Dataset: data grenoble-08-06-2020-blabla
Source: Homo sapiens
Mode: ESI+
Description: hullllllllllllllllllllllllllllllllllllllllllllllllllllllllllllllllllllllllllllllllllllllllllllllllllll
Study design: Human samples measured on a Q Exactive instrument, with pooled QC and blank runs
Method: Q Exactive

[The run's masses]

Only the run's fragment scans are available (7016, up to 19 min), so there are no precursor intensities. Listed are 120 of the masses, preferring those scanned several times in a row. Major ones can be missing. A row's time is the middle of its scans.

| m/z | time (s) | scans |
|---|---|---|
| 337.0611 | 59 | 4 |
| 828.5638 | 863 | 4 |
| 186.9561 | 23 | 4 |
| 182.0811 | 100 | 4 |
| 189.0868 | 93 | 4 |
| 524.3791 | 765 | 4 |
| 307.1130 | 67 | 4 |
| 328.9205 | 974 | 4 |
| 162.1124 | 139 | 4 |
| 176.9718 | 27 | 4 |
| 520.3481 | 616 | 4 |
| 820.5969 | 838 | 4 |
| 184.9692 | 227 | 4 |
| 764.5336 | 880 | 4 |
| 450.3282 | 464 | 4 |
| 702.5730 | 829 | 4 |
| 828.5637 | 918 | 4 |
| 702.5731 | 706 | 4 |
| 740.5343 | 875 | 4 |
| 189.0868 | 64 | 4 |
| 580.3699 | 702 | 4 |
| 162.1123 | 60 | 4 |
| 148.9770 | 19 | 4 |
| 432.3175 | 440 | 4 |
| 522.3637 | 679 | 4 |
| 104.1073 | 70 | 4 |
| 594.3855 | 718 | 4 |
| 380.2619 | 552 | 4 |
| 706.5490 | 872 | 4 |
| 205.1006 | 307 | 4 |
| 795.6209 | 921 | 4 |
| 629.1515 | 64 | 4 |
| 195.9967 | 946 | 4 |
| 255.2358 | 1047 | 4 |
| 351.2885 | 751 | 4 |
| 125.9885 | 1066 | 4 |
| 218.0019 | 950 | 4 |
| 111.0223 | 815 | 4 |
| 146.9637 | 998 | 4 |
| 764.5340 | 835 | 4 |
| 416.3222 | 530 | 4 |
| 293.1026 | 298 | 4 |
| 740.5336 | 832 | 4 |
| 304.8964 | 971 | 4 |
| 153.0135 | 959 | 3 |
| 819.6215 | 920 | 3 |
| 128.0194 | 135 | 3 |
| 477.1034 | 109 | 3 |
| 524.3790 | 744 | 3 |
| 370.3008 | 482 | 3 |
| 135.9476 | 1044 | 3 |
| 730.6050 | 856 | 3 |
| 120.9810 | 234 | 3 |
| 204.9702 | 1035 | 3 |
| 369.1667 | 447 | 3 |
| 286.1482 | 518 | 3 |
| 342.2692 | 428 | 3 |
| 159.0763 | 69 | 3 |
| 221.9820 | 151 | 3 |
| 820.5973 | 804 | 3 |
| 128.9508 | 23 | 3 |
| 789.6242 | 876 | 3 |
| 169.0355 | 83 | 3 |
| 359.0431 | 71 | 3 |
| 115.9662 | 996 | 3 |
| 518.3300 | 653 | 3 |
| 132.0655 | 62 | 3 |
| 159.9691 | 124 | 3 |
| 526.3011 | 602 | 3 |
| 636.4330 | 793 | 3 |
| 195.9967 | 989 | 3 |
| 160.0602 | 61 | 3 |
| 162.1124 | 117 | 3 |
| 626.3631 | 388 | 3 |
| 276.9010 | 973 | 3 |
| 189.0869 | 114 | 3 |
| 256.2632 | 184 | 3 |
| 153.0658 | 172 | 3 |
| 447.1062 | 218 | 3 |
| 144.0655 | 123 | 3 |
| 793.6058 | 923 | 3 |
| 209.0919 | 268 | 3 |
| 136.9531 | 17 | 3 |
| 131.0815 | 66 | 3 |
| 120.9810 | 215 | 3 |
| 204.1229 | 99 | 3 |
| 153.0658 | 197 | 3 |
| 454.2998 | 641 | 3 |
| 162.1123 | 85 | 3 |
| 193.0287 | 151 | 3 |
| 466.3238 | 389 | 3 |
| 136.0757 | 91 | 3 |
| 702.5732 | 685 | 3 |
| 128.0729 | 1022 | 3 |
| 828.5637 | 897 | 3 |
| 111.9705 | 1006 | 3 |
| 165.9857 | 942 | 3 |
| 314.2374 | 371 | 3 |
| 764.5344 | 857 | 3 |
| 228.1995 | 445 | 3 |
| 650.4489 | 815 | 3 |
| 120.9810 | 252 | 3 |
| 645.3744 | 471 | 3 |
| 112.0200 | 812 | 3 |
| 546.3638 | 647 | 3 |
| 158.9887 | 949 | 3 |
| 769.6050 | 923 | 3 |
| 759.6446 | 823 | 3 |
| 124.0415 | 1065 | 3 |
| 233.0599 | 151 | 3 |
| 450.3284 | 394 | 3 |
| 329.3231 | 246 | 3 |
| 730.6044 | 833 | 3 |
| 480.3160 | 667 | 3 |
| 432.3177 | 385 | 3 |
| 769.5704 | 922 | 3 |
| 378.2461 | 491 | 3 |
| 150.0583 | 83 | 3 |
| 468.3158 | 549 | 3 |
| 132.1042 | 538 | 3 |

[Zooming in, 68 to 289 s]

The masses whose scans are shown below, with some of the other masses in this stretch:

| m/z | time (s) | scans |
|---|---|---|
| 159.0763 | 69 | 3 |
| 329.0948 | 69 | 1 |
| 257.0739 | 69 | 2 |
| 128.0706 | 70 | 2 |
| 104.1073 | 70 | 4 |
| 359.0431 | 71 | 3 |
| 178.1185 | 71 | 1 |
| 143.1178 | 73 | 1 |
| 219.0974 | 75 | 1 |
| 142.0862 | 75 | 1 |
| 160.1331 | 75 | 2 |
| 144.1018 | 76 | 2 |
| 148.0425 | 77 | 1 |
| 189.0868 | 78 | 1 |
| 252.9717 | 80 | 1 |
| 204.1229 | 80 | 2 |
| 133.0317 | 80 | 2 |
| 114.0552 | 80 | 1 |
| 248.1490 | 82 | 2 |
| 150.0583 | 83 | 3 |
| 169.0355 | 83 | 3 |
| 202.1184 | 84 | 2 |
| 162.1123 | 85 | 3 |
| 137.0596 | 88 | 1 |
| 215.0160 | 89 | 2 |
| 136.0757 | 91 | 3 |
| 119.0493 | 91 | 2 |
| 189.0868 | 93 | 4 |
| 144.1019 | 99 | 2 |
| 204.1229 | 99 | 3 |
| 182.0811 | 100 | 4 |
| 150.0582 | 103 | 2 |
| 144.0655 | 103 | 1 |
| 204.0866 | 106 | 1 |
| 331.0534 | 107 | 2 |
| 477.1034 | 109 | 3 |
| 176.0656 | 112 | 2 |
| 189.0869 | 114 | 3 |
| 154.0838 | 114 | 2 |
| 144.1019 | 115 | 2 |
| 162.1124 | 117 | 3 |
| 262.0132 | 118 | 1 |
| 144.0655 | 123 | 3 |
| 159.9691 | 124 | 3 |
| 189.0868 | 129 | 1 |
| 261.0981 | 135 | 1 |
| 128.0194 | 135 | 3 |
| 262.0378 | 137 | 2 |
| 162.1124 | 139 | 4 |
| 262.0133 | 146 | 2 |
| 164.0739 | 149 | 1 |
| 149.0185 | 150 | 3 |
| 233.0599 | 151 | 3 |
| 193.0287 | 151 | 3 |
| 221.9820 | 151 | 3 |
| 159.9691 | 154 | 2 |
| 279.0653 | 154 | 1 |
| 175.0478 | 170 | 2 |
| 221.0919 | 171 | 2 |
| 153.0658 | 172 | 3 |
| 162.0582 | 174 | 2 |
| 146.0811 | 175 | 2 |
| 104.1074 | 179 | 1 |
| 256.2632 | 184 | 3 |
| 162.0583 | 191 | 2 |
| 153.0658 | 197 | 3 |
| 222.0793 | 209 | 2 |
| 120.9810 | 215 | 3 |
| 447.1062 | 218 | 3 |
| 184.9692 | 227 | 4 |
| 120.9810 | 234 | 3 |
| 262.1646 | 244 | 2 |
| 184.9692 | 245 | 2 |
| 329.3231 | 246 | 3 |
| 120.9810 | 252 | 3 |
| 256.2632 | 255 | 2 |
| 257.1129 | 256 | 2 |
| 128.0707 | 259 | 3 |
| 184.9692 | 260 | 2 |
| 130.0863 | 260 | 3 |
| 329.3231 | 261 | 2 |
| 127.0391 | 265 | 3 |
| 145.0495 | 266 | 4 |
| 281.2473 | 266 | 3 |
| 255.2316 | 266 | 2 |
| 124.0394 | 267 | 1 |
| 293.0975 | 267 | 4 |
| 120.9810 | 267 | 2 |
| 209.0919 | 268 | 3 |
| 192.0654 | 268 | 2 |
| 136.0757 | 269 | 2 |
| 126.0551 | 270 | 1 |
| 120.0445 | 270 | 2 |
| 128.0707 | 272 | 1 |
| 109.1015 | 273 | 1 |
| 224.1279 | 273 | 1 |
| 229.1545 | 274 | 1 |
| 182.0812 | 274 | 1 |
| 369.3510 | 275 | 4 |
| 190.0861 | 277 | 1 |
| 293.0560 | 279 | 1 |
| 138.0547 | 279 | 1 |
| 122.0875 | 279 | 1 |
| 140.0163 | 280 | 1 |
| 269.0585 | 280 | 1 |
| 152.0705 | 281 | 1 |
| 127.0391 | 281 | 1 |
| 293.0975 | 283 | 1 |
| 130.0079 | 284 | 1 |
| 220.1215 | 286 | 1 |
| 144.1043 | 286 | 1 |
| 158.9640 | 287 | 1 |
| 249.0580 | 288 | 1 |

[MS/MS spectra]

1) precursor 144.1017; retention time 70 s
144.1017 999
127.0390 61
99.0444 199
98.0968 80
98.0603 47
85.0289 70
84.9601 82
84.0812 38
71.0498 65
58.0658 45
The ion is C7H14NO2+. (p = 0.99).
Peaks: 58.0658 C3H8N+ (C4H6O2 lost); 71.0498 C4H7O+ (C3H7NO lost); 84.0812 C5H10N+ (C2H4O2 lost); 85.0289 C4H5O2+ (C3H9N lost); 98.0603 C5H8NO+ (C2H6O lost); 98.0968 C6H12N+ (CH2O2 lost); 99.0444 C5H7O2+ (C2H7N lost); 144.1017 precursor

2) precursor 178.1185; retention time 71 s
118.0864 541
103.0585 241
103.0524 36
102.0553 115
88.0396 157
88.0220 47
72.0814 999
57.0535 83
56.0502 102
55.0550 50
The ion is C6H16N3O3+. (p = 0.97). Class: Carboxylic acids and derivatives.
Peaks: 55.0550 C4H7+ (C2H9N3O3 lost); 56.0502 C3H6N+ (C3H10N2O3 lost); 72.0814 C4H10N+ (C2H6N2O3 lost); 88.0396 C3H6NO2+ (C3H10N2O lost); 102.0553 C4H8NO2+ (C2H8N2O lost); 118.0864 C5H12NO2+ (CH4N2O lost)
Structure candidates for C6H12N2O3 [M+NH4]+, most likely first: 0.38 N-carbamoyl-valine, CC(C)C(NC(N)=O)C(=O)O; 0.62 not listed

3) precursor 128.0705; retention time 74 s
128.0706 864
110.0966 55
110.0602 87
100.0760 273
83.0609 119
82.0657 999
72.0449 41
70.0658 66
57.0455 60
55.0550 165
The ion is C6H10NO2+. (p = 1.00).
Peaks: 55.0550 C4H7+ (C2H3NO2 lost); 70.0658 C4H8N+ (C2H2O2 lost); 72.0449 C3H6NO+ (C3H4O lost); 82.0657 C5H8N+ (CH2O2 lost); 100.0760 C5H10NO+ (CO lost); 110.0602 C6H8NO+ (H2O lost); 128.0706 precursor

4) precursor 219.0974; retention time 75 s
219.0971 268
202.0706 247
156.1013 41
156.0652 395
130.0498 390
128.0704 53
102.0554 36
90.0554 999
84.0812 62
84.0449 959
Level 2: Gamma-Glutamylalanine | C8H14N2O5 | [M+H]+ | CC(NC(=O)CCC(N)C(=O)O)C(=O)O.
Peaks: 84.0449 C4H6NO+ (C4H9NO4 lost); 90.0554 C3H8NO2+ (C5H7NO3 lost); 102.0554 C4H8NO2+ from *CCC(N)C(=O)O; 128.0704 C6H10NO2+ (C2H5NO3 lost); 130.0498 C5H8NO3+ (C3H7NO2 lost); 156.0652 C7H10NO3+ (CH5NO2 lost); 202.0706 C8H12NO5+ (NH3 lost); 219.0971 precursor

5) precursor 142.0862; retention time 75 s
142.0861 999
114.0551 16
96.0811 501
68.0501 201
The ion is C7H12NO2+. Possibly formed in the source. (p = 1.00).
Peaks: 68.0501 C4H6N+ (C3H6O2 lost); 96.0811 C6H10N+ (CH2O2 lost); 142.0861 precursor

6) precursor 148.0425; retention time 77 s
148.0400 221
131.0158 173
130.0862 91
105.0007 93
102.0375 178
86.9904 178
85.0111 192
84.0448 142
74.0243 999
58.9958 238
The ion is C5H10NO2S+. (p = 1.00). Class: Carboxylic acids and derivatives.
Peaks: 58.9958 C2H3S+ (C3H7NO2 lost); 74.0243 C2H4NO2+ (C3H6S lost); 84.0448 C4H6NO+ (CH4OS lost); 85.0111 C4H5S+ (CH5NO2 lost); 86.9904 C3H3OS+ (C2H7NO lost); 102.0375 C4H8NS+ (CH2O2 lost); 105.0007 C3H5O2S+ (C2H5N lost); 131.0158 C5H7O2S+ (NH3 lost)
Structure candidates for C5H9NO2S [M+H]+, most likely first: 0.24 S-Vinylcysteine, C=CSCC(N)C(=O)O; 0.07 2-amino-4-sulfanylidenepentanoic acid, CC(=S)CC(N)C(=O)O; 0.05 2-amino-3-[(2R)-thiiran-2-yl]propanoic acid, NC(CC1CS1)C(=O)O; 0.05 2-amino-2-prop-2-enylsulfanylacetic acid, C=CCSC(N)C(=O)O; 0.59 not listed

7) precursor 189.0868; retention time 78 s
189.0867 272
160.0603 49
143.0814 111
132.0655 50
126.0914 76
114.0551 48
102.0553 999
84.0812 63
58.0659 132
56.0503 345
The ion is C7H13N2O4+. Possibly formed in the source. (p = 1.00).
Peaks: 56.0503 C3H6N+ (C4H7NO4 lost); 58.0659 C3H8N+ (C4H5NO4 lost); 84.0812 C5H10N+ (C2H3NO4 lost); 102.0553 C4H8NO2+ (C3H5NO2 lost); 114.0551 C5H8NO2+ (C2H5NO2 lost); 132.0655 C5H10NO3+ (C2H3NO lost); 143.0814 C6H11N2O2+ (CH2O2 lost); 160.0603 C6H10NO4+ (CH3N lost); 189.0867 precursor

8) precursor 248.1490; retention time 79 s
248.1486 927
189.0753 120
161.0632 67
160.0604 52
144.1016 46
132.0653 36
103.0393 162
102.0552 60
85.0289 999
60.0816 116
CAR 4:0;O, C11H21NO5, [M+H]+; acylcarnitine by its class-specific fragments. The places of the oxygens and of any double bond are not determined.
Peaks: 60.0816 C3H10N+ (C8H12O5 lost); 85.0289 C4H5O2+ (C7H17NO3 lost); 102.0552 C4H8NO2+ (C7H14O3 lost); 103.0393 C4H7O3+ (C7H15NO2 lost); 144.1016 C7H14NO2+ (C4H8O3 lost); 160.0604 C6H10NO4+ (C5H12O lost); 189.0753 C8H13O5+ (C3H9N lost); 248.1486 precursor

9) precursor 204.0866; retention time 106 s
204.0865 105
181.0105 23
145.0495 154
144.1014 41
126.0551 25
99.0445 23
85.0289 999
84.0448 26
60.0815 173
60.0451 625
The ion is C8H14NO5+. (p = 0.99).
Peaks: 60.0451 C2H6NO+ (C6H8O4 lost); 60.0815 C3H10N+ (C5H4O5 lost); 85.0289 C4H5O2+ (C4H9NO3 lost); 145.0495 C6H9O4+ (C2H5NO lost); 204.0865 precursor

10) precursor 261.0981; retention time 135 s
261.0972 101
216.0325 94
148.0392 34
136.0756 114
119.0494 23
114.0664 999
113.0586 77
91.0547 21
C12H13N4O3+; most likely C12H12N4O3 as [M+H]+. No structure assigned. (p = 0.78).
Peaks: 114.0664 C4H8N3O+ (C8H5NO2 lost); 136.0756 C8H10NO+ (C4H3N3O2 lost); 261.0972 precursor
Structure candidates for C12H12N4O3 [M+H]+, most likely first: 0.36 CN1C(N)=NC(=O)C1C1(O)C(=O)Nc2ccccc21; 0.64 not listed

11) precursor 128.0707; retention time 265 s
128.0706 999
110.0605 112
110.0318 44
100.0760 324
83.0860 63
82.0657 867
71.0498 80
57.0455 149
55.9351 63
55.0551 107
The ion is C6H10NO2+. (p = 1.00).
Peaks: 55.0551 C4H7+ (C2H3NO2 lost); 71.0498 C4H7O+ (C2H3NO lost); 82.0657 C5H8N+ (CH2O2 lost); 100.0760 C5H10NO+ (CO lost); 110.0605 C6H8NO+ (H2O lost); 128.0706 precursor

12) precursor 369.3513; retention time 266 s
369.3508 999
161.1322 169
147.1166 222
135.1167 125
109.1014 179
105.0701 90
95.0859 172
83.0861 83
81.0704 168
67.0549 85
The ion is C27H45+. (p = 1.00).
Peaks: 67.0549 C5H7+; 81.0704 C6H9+; 83.0861 C6H11+; 95.0859 C7H11+; 105.0701 C8H9+; 109.1014 C8H13+; 135.1167 C10H15+; 147.1166 C11H15+; 161.1322 C12H17+; 369.3508 precursor

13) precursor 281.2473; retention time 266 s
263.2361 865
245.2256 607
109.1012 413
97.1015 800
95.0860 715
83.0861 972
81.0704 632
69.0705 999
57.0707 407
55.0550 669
The ion is C18H33O2+. (p = 1.00).
Peaks: 55.0550 C4H7+; 57.0707 C4H9+; 69.0705 C5H9+; 81.0704 C6H9+; 83.0861 C6H11+ (C12H22O2 lost); 95.0860 C7H11+ (C11H22O2 lost); 97.1015 C7H13+ (C11H20O2 lost); 109.1012 C8H13+ (C10H20O2 lost)

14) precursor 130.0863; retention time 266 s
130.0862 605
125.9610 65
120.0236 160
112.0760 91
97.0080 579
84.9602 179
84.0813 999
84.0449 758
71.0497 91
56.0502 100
The ion is C6H12NO2+. (p = 1.00).
Peaks: 56.0502 C3H6N+ (C3H6O2 lost); 71.0497 C4H7O+ (C2H5NO lost); 84.0449 C4H6NO+ (C2H6O lost); 84.0813 C5H10N+ (CH2O2 lost); 112.0760 C6H10NO+ (H2O lost); 130.0862 precursor
Structure candidates for C6H11NO2 [M+H]+, most likely first: 0.28 Pipecolic acid, O=C(O)C1CCCCN1; 0.04 2-iminohexanoic acid, CCCCC(=N)C(=O)O; 0.03 2-imino-3-methylpentanoic acid, CCC(C)C(=N)C(=O)O; 0.65 not listed

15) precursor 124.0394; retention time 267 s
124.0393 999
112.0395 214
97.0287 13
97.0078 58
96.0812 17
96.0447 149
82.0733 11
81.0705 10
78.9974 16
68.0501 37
The ion is C6H6NO2+. (p = 0.98).
Peaks: 68.0501 C4H6N+ (C2O2 lost); 96.0447 C5H6NO+ (CO lost); 97.0287 C5H5O2+ (HCN lost); 124.0393 precursor
Structure candidates for C6H5NO2 [M+H]+, most likely first: 0.07 5-hydroxypyridine-2-carbaldehyde, O=Cc1ccc(O)cn1; 0.04 3-hydroxypyridine-2-carbaldehyde, O=Cc1ncccc1O; 0.04 4-oxo-1H-pyridine-2-carbaldehyde, O=Cc1cc(=O)cc[nH]1; 0.04 [1,3]dioxolo[4,5-b]pyridine, c1cnc2c(c1)OCO2; 0.81 not listed

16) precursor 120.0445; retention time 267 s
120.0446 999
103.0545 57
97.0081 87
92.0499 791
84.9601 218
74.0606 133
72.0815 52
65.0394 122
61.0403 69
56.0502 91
The ion is C7H6NO+. Possibly formed in the source. (p = 0.97).
Peaks: 65.0394 C5H5+ (C2HNO lost); 92.0499 C6H6N+ (CO lost); 120.0446 precursor

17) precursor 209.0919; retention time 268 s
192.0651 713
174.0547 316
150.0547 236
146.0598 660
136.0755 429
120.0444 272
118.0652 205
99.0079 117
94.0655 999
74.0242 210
Level 2: Kynurenine | C10H12N2O3 | [M+H]+ | Nc1ccccc1C(=O)CC(N)C(=O)O.
Peaks: 74.0242 C2H4NO2+ (C8H9NO lost); 94.0655 C6H8N+ from *c1ccccc1N; 99.0079 C4H3O3+ (C6H10N2 lost); 118.0652 C8H8N+ (C2H5NO3 lost); 120.0444 C7H6NO+ from *C(=O)c1ccccc1N; 136.0755 C8H10NO+ from *CC(=O)c1ccccc1N; 146.0598 C9H8NO+ (CH5NO2 lost); 150.0547 C8H8NO2+ (C2H5NO lost); 174.0547 C10H8NO2+ (H2O + NH3 lost); 192.0651 C10H10NO3+ (NH3 lost)

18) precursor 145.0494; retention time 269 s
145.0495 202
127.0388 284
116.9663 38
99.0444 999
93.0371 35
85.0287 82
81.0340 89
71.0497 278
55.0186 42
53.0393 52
The ion is C6H9O4+. (p = 1.00).
Peaks: 53.0393 C4H5+ (C2H4O4 lost); 55.0186 C3H3O+ (C3H6O3 lost); 71.0497 C4H7O+ (C2H2O3 lost); 81.0340 C5H5O+ (CH2O2 + H2O lost); 85.0287 C4H5O2+ (C2H4O2 lost); 99.0444 C5H7O2+ (CH2O2 lost); 127.0388 C6H7O3+ (H2O lost); 145.0495 precursor

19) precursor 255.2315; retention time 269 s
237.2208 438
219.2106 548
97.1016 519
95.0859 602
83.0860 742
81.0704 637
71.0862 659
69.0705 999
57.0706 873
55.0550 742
The ion is C16H31O2+. (p = 1.00).
Peaks: 55.0550 C4H7+; 57.0706 C4H9+ (C12H22O2 lost); 69.0705 C5H9+ (C11H22O2 lost); 71.0862 C5H11+ (C11H20O2 lost); 81.0704 C6H9+ (C10H22O2 lost); 83.0860 C6H11+ (C10H20O2 lost); 95.0859 C7H11+ (C9H20O2 lost); 97.1016 C7H13+ (C9H18O2 lost); 219.2106 C16H27+ (2 H2O lost); 237.2208 C16H29O+ (H2O lost)

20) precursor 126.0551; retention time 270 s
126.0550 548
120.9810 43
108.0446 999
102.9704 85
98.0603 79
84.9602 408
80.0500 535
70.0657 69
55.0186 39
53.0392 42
C6H8NO2+; most likely C6H7NO2 as [M+H]+. No structure assigned. (p = 0.94). Class: Phenols.
Peaks: 53.0392 C4H5+ (C2H3NO2 lost); 70.0657 C4H8N+ (C2O2 lost); 80.0500 C5H6N+ (CH2O2 lost); 98.0603 C5H8NO+ (CO lost); 108.0446 C6H6NO+ (H2O lost); 126.0550 precursor
Structure candidates for C6H7NO2 [M+H]+, most likely first: 0.09 4-aminobenzene-1,3-diol, Nc1ccc(O)cc1O; 0.09 4-Aminocatechol, Nc1ccc(O)c(O)c1; 0.07 3-aminobenzene-1,2-diol, Nc1cccc(O)c1O; 0.05 2-aminobenzene-1,3-diol, Nc1c(O)cccc1O; 0.04 aminohydroquinone, Nc1cc(O)ccc1O; 0.66 not listed

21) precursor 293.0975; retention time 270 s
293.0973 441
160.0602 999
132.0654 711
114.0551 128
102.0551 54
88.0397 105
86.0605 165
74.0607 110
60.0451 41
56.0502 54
EDTA, C10H16N2O8, [M+H]+, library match (level 2). SMILES O=C(O)CN(CCN(CC(=O)O)CC(=O)O)CC(=O)O.
Peaks: 56.0502 C3H6N+; 60.0451 C2H6NO+; 74.0607 C3H8NO+; 86.0605 C4H8NO+; 88.0397 C3H6NO2+; 102.0551 C4H8NO2+ (C6H9NO6 lost); 114.0551 C5H8NO2+ (C5H9NO6 lost); 132.0654 C5H10NO3+ (C5H7NO5 lost); 160.0602 C6H10NO4+ from *CCN(CC(=O)O)CC(=O)O; 293.0973 precursor

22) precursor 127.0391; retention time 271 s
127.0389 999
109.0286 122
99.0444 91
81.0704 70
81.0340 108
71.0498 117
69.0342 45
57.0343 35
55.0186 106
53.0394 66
The ion is C6H7O3+. (p = 1.00).
Peaks: 53.0394 C4H5+ (C2H2O3 lost); 55.0186 C3H3O+ (C3H4O2 lost); 57.0343 C3H5O+ (C3H2O2 lost); 69.0342 C4H5O+ (C2H2O2 lost); 71.0498 C4H7O+ (C2O2 lost); 81.0340 C5H5O+ (CH2O2 lost); 99.0444 C5H7O2+ (CO lost); 109.0286 C6H5O2+ (H2O lost); 127.0389 precursor

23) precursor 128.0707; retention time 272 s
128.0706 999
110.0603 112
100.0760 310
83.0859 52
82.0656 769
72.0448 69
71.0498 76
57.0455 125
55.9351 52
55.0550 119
The ion is C6H10NO2+. (p = 1.00).
Peaks: 55.0550 C4H7+ (C2H3NO2 lost); 71.0498 C4H7O+ (C2H3NO lost); 72.0448 C3H6NO+ (C3H4O lost); 82.0656 C5H8N+ (CH2O2 lost); 100.0760 C5H10NO+ (CO lost); 110.0603 C6H8NO+ (H2O lost); 128.0706 precursor

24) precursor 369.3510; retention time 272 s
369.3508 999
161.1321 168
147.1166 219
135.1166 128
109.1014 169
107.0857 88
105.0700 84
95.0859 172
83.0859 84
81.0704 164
The ion is C27H45+. (p = 1.00). Class: Steroids and steroid derivatives.
Peaks: 81.0704 C6H9+; 83.0859 C6H11+; 95.0859 C7H11+; 105.0700 C8H9+; 107.0857 C8H11+; 109.1014 C8H13+; 135.1166 C10H15+; 147.1166 C11H15+; 161.1321 C12H17+; 369.3508 precursor
Structure candidates, most likely first: 0.18 Cholestan-3-One, CC(C)CCCC(C)C1CCC2C3CCC4CC(=O)CCC4(C)C3CCC12C as [M+H-H2O]+; 0.07 5-beta-cholestan-3-beta,6-beta-diol, CC(C)CCCC(C)C1CCC2C3CC(O)C4CC(O)CCC4(C)C3CCC12C as [M+H-2H2O]+; 0.06 5beta-cholestane-3alpha,7alpha-diol, CC(C)CCCC(C)C1CCC2C3C(O)CC4CC(O)CCC4(C)C3CCC12C as [M+H-2H2O]+; 0.06 5alpha-Hydroxycholesterol, CC(C)CCCC(C)C1CCC2C3CCC4(O)CC(O)CCC4(C)C3CCC12C as [M+H-2H2O]+; 0.05 CC(C)CCCC(C)C1CCC2C3CCC4CC(O)CC(O)C4(C)C3CCC12C as [M+H-2H2O]+; 0.58 not listed

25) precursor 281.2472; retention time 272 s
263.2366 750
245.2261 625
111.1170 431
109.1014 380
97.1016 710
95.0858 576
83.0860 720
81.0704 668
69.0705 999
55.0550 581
The ion is C18H33O2+. (p = 1.00).
Peaks: 55.0550 C4H7+; 69.0705 C5H9+; 81.0704 C6H9+; 83.0860 C6H11+ (C12H22O2 lost); 95.0858 C7H11+ (C11H22O2 lost); 97.1016 C7H13+ (C11H20O2 lost); 109.1014 C8H13+ (C10H20O2 lost); 111.1170 C8H15+ (C10H18O2 lost); 245.2261 C18H29+ (2 H2O lost); 263.2366 C18H31O+ (H2O lost)

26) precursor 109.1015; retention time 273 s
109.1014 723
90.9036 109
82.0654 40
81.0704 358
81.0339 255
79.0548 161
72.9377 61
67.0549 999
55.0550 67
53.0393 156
The ion is C8H13+. (p = 1.00).
Peaks: 53.0393 C4H5+ (C4H8 lost); 55.0550 C4H7+ (C4H6 lost); 67.0549 C5H7+ (C3H6 lost); 79.0548 C6H7+ (C2H6 lost); 81.0704 C6H9+ (C2H4 lost); 109.1014 precursor

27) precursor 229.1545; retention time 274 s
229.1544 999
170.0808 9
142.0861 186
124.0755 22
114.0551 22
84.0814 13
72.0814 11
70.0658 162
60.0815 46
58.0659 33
The ion is C11H21N2O3+. (p = 0.99). Class: Carboxylic acids and derivatives.
Peaks: 58.0659 C3H8N+ (C8H13NO3 lost); 60.0815 C3H10N+ (C8H11NO3 lost); 70.0658 C4H8N+ (C7H13NO3 lost); 72.0814 C4H10N+ (C7H11NO3 lost); 84.0814 C5H10N+ (C6H11NO3 lost); 114.0551 C5H8NO2+ (C6H13NO lost); 124.0755 C7H10NO+ (C4H11NO2 lost); 142.0861 C7H12NO2+ (C4H9NO lost); 170.0808 C8H12NO3+ (C3H9N lost); 229.1544 precursor

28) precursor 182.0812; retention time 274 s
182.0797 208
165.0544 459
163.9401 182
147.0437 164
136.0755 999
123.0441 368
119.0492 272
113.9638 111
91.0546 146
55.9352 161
Tyrosine, NC(Cc1ccc(O)cc1)C(=O)O; C9H11NO3, [M+H]+. No standard was run. (p = 0.95).
Peaks: 91.0546 C7H7+ benzyl/tropylium; 119.0492 C8H7O+ (CH5NO2 lost); 123.0441 C7H7O2+ (C2H5NO lost); 136.0755 C8H10NO+ tyrosine immonium; 147.0437 C9H7O2+ (H2O + NH3 lost); 165.0544 C9H9O3+ (NH3 lost); 182.0797 precursor
Structure candidates for C9H11NO3 [M+H]+, most likely first: 0.95 Tyrosine, NC(Cc1ccc(O)cc1)C(=O)O; 0.05 not listed

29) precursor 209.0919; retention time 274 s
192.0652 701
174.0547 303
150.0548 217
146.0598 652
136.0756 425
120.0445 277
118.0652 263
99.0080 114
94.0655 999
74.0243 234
Putatively Kynurenine (C10H12N2O3, [M+H]+): Nc1ccccc1C(=O)CC(N)C(=O)O.
Peaks: 74.0243 C2H4NO2+ (C8H9NO lost); 94.0655 C6H8N+ from *c1ccccc1N; 99.0080 C4H3O3+ (C6H10N2 lost); 118.0652 C8H8N+ (C2H5NO3 lost); 120.0445 C7H6NO+ from *C(=O)c1ccccc1N; 136.0756 C8H10NO+ from *CC(=O)c1ccccc1N; 146.0598 C9H8NO+ (CH5NO2 lost); 150.0548 C8H8NO2+ (C2H5NO lost); 174.0547 C10H8NO2+ (H2O + NH3 lost); 192.0652 C10H10NO3+ (NH3 lost)

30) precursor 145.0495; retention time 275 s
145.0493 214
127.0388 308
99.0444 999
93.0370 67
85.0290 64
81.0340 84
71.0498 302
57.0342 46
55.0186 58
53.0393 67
The ion is C6H9O4+. (p = 1.00).
Peaks: 53.0393 C4H5+ (C2H4O4 lost); 55.0186 C3H3O+ (C3H6O3 lost); 57.0342 C3H5O+ (C3H4O3 lost); 71.0498 C4H7O+ (C2H2O3 lost); 81.0340 C5H5O+ (CH2O2 + H2O lost); 85.0290 C4H5O2+ (C2H4O2 lost); 99.0444 C5H7O2+ (CH2O2 lost); 127.0388 C6H7O3+ (H2O lost); 145.0493 precursor

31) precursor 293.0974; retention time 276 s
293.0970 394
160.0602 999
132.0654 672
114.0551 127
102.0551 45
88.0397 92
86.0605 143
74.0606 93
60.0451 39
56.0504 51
Level 2: EDTA | C10H16N2O8 | [M+H]+ | O=C(O)CN(CCN(CC(=O)O)CC(=O)O)CC(=O)O A positional isomer or stereoisomer could give the same spectrum.
Peaks: 56.0504 C3H6N+; 60.0451 C2H6NO+; 74.0606 C3H8NO+; 86.0605 C4H8NO+; 88.0397 C3H6NO2+; 102.0551 C4H8NO2+ (C6H9NO6 lost); 114.0551 C5H8NO2+ (C5H9NO6 lost); 132.0654 C5H10NO3+ (C5H7NO5 lost); 160.0602 C6H10NO4+ from *CCN(CC(=O)O)CC(=O)O; 293.0970 precursor

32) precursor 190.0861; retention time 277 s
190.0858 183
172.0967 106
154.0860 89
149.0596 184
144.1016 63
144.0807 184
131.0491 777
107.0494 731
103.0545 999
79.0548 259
The ion is C11H12NO2+. (p = 1.00).
Peaks: 79.0548 C6H7+ (C5H5NO2 lost); 103.0545 C8H7+ (C3H5NO2 lost); 107.0494 C7H7O+ (C4H5NO lost); 131.0491 C9H7O+ (C2H5NO lost); 144.0807 C10H10N+ (CH2O2 lost); 149.0596 C9H9O2+ (C2H3N lost); 190.0858 precursor

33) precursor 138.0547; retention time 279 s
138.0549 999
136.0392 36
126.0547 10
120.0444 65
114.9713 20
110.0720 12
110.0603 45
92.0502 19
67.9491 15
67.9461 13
The ion is C7H8NO2+. (p = 1.00).
Peaks: 92.0502 C6H6N+ (CH2O2 lost); 110.0603 C6H8NO+ (CO lost); 120.0444 C7H6NO+ (H2O lost); 138.0549 precursor

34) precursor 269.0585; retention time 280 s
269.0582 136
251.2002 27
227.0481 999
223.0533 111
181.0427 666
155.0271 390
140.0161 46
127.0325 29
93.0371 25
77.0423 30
C11H13N2O4S+; most likely C11H12N2O4S as [M+H]+. No structure assigned. (p = 0.94).
Peaks: 140.0161 C6H6NOS+ (C5H7NO3 lost); 155.0271 C6H7N2OS+ (C5H6O3 lost); 181.0427 C8H9N2OS+ (C3H4O3 lost); 223.0533 C10H11N2O2S+ (CH2O2 lost); 227.0481 C9H11N2O3S+ (C2H2O lost); 269.0582 precursor

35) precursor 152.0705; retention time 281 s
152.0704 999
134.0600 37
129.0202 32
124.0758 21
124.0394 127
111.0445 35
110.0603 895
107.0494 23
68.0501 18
The ion is C8H10NO2+. (p = 1.00).
Peaks: 110.0603 C6H8NO+ (C2H2O lost); 124.0394 C6H6NO2+ (C2H4 lost); 134.0600 C8H8NO+ (H2O lost); 152.0704 precursor

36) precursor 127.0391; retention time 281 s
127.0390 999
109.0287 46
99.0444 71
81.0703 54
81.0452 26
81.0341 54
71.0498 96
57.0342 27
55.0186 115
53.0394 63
The ion is C6H7O3+. (p = 1.00).
Peaks: 53.0394 C4H5+ (C2H2O3 lost); 55.0186 C3H3O+ (C3H4O2 lost); 57.0342 C3H5O+ (C3H2O2 lost); 71.0498 C4H7O+ (C2O2 lost); 81.0341 C5H5O+ (CH2O2 lost); 99.0444 C5H7O2+ (CO lost); 109.0287 C6H5O2+ (H2O lost); 127.0390 precursor

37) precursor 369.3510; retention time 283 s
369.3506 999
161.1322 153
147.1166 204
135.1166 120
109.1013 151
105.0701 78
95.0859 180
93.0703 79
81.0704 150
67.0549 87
The ion is C27H45+. (p = 1.00). Class: Steroids and steroid derivatives.
Peaks: 67.0549 C5H7+; 81.0704 C6H9+; 93.0703 C7H9+; 95.0859 C7H11+; 105.0701 C8H9+; 109.1013 C8H13+; 135.1166 C10H15+; 147.1166 C11H15+; 161.1322 C12H17+; 369.3506 precursor
Structure candidates, most likely first: 0.18 Cholestan-3-One, CC(C)CCCC(C)C1CCC2C3CCC4CC(=O)CCC4(C)C3CCC12C as [M+H-H2O]+; 0.07 5-beta-cholestan-3-beta,6-beta-diol, CC(C)CCCC(C)C1CCC2C3CC(O)C4CC(O)CCC4(C)C3CCC12C as [M+H-2H2O]+; 0.06 5beta-cholestane-3alpha,7alpha-diol, CC(C)CCCC(C)C1CCC2C3C(O)CC4CC(O)CCC4(C)C3CCC12C as [M+H-2H2O]+; 0.06 5alpha-Hydroxycholesterol, CC(C)CCCC(C)C1CCC2C3CCC4(O)CC(O)CCC4(C)C3CCC12C as [M+H-2H2O]+; 0.05 CC(C)CCCC(C)C1CCC2C3CCC4CC(O)CC(O)C4(C)C3CCC12C as [M+H-2H2O]+; 0.58 not listed

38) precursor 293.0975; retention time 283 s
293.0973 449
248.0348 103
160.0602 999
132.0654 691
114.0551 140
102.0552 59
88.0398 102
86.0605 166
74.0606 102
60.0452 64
Level 2: EDTA | C10H16N2O8 | [M+H]+ | O=C(O)CN(CCN(CC(=O)O)CC(=O)O)CC(=O)O.
Peaks: 60.0452 C2H6NO+; 74.0606 C3H8NO+; 86.0605 C4H8NO+; 88.0398 C3H6NO2+; 102.0552 C4H8NO2+ (C6H9NO6 lost); 114.0551 C5H8NO2+ (C5H9NO6 lost); 132.0654 C5H10NO3+ (C5H7NO5 lost); 160.0602 C6H10NO4+ from *CCN(CC(=O)O)CC(=O)O; 293.0973 precursor

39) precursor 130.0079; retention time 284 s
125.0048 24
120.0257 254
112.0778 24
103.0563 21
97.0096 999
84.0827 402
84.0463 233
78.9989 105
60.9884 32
Probably not a sample metabolite as such: aluminium adduct ion, AlC3H5NO3+. (p = 0.52)

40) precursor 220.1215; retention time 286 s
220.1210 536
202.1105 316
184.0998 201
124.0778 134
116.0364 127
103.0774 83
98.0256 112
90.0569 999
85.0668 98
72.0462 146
Precursor loses H2O to 202.1105, 2 H2O to 184.0998.

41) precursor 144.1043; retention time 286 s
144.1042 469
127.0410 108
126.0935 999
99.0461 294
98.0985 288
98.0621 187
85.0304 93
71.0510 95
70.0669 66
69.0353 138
Precursor loses H2O to 126.0935, C2H7N to 99.0461, CH2O2 to 98.0985, C2H6O to 98.0621.

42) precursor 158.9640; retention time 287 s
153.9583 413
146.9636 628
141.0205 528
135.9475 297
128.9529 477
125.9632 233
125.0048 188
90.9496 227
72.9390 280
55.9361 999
Likely salt cluster ion. (p = 0.80)

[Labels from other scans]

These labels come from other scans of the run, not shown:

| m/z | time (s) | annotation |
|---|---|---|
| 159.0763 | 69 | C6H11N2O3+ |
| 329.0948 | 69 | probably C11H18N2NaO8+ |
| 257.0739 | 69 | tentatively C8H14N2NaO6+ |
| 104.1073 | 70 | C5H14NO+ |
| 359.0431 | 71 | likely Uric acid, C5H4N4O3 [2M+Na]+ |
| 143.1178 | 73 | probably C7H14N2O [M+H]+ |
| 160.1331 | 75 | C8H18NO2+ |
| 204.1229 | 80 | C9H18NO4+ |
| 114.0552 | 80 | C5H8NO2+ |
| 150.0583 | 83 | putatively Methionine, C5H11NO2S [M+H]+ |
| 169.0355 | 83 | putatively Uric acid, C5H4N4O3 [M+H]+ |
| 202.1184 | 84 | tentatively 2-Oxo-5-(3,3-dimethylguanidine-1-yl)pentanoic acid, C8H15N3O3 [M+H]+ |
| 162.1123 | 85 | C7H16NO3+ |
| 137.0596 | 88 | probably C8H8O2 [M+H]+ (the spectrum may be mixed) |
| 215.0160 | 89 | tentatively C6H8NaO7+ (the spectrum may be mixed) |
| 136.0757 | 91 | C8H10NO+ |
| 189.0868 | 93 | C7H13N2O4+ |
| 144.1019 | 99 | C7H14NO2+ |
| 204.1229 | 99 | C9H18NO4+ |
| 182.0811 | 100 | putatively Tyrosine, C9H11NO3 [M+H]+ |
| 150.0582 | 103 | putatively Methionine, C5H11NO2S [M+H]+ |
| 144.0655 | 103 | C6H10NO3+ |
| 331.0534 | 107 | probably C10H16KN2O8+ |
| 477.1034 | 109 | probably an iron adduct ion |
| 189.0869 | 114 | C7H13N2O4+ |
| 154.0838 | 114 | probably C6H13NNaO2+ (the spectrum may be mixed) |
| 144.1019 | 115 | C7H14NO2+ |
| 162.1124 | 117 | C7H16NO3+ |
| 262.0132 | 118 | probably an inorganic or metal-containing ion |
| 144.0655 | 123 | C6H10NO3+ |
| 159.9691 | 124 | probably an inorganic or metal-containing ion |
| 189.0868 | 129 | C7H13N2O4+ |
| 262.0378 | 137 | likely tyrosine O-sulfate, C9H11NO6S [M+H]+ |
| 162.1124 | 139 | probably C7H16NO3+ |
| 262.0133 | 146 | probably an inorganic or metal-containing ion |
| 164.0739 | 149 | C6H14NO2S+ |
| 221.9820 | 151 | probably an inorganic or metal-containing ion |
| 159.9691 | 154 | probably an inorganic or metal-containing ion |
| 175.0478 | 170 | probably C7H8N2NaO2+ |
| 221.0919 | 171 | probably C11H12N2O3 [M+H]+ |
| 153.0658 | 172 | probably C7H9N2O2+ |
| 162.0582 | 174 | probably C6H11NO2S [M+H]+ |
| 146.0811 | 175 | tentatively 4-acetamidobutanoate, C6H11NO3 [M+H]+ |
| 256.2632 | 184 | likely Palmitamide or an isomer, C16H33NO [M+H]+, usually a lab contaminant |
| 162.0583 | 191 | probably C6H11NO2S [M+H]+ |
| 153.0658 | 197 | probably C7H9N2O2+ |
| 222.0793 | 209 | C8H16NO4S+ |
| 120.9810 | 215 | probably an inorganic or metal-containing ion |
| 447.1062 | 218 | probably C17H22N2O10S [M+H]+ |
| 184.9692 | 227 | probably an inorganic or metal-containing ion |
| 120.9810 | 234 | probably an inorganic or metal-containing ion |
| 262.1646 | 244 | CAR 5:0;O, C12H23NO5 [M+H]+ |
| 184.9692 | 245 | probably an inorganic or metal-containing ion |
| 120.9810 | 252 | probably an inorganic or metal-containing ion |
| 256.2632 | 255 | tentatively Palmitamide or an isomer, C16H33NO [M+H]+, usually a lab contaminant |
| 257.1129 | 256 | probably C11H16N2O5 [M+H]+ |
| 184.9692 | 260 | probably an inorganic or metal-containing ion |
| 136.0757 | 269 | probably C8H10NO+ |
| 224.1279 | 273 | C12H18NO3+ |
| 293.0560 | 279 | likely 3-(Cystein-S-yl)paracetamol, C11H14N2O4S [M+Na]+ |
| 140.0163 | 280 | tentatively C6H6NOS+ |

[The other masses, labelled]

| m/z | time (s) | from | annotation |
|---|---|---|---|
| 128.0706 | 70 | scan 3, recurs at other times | C6H10NO2+ (perhaps background, or a peak's tail) |
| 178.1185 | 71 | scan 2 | C6H16N3O3+ |
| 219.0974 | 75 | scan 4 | putatively Gamma-Glutamylalanine, C8H14N2O5 [M+H]+ |
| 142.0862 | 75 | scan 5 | C7H12NO2+ |
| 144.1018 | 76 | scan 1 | C7H14NO2+ |
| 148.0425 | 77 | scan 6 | C5H10NO2S+ |
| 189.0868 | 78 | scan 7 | C7H13N2O4+ |
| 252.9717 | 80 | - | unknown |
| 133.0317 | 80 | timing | probably [M+H-NH3]+ of the molecule that gives 150.0583 (putatively Methionine) |
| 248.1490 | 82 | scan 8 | CAR 4:0;O, C11H21NO5 [M+H]+ |
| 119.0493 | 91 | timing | probably [M+H-H2O]+ of the molecule that gives 137.0596 (C8H8O2) |
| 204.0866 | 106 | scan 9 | C8H14NO5+ |
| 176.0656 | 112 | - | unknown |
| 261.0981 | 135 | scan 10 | probably C12H12N4O3 [M+H]+ |
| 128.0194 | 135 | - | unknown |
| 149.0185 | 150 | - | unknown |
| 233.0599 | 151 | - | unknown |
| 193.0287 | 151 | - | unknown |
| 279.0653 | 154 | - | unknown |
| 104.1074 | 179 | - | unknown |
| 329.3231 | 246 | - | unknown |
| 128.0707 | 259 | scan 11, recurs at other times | C6H10NO2+ (perhaps background, or a peak's tail) |
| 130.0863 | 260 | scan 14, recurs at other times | C6H12NO2+ (perhaps background, or a peak's tail) |
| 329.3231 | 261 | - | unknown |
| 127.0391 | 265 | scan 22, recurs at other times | C6H7O3+ (perhaps background, or a peak's tail) |
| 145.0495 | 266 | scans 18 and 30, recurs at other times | C6H9O4+ (perhaps background, or a peak's tail) |
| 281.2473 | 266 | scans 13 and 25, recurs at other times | C18H33O2+ (perhaps background, or a peak's tail) |
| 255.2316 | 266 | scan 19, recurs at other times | C16H31O2+ (perhaps background, or a peak's tail) |
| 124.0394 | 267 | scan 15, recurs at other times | C6H6NO2+ (perhaps background, or a peak's tail) |
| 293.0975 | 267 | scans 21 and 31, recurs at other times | putatively EDTA, C10H16N2O8 [M+H]+, usually a lab contaminant (perhaps background, or a peak's tail) |
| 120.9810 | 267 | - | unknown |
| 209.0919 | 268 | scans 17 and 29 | putatively Kynurenine, C10H12N2O3 [M+H]+ |
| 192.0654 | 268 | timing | probably [M+H-NH3]+ of the molecule that gives 209.0919 (putatively Kynurenine) |
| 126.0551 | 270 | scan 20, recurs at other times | probably C6H7NO2 [M+H]+ (perhaps background, or a peak's tail) |
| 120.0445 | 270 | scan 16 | C7H6NO+ |
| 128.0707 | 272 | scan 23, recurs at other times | C6H10NO2+ (perhaps background, or a peak's tail) |
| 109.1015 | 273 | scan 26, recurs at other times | C8H13+ (perhaps background, or a peak's tail) |
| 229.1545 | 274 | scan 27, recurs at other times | C11H21N2O3+ (perhaps background, or a peak's tail) |
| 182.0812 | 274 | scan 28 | Tyrosine, C9H11NO3 [M+H]+ |
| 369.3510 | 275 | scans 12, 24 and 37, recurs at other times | C27H45+ (perhaps background, or a peak's tail) |
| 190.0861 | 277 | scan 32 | C11H12NO2+ |
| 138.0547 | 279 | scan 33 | C7H8NO2+ |
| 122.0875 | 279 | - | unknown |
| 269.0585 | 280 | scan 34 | probably C11H12N2O4S [M+H]+ |
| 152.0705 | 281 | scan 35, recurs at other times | C8H10NO2+ (perhaps background, or a peak's tail) |
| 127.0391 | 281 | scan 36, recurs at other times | C6H7O3+ (perhaps background, or a peak's tail) |
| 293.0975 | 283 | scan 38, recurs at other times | putatively EDTA, C10H16N2O8 [M+H]+, usually a lab contaminant (perhaps background, or a peak's tail) |
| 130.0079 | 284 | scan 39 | probably an aluminium adduct ion |
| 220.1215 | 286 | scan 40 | unknown |
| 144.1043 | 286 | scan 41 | unknown |
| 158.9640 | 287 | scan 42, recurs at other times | probably a salt cluster ion (perhaps background, or a peak's tail) |
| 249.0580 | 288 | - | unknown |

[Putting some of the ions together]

- At 83 s, 2 masses probably come from one molecule, putatively Methionine (C5H11NO2S): 150.0583 [M+H]+ and 133.0317 [M+H-NH3]+.
- At 88 s, 2 masses probably come from one molecule, C8H8O2: 137.0596 [M+H]+ and 119.0493 [M+H-H2O]+.
- At 268 s, 2 masses probably come from one molecule, putatively Kynurenine (C10H12N2O3): 209.0919 [M+H]+ and 192.0654 [M+H-NH3]+.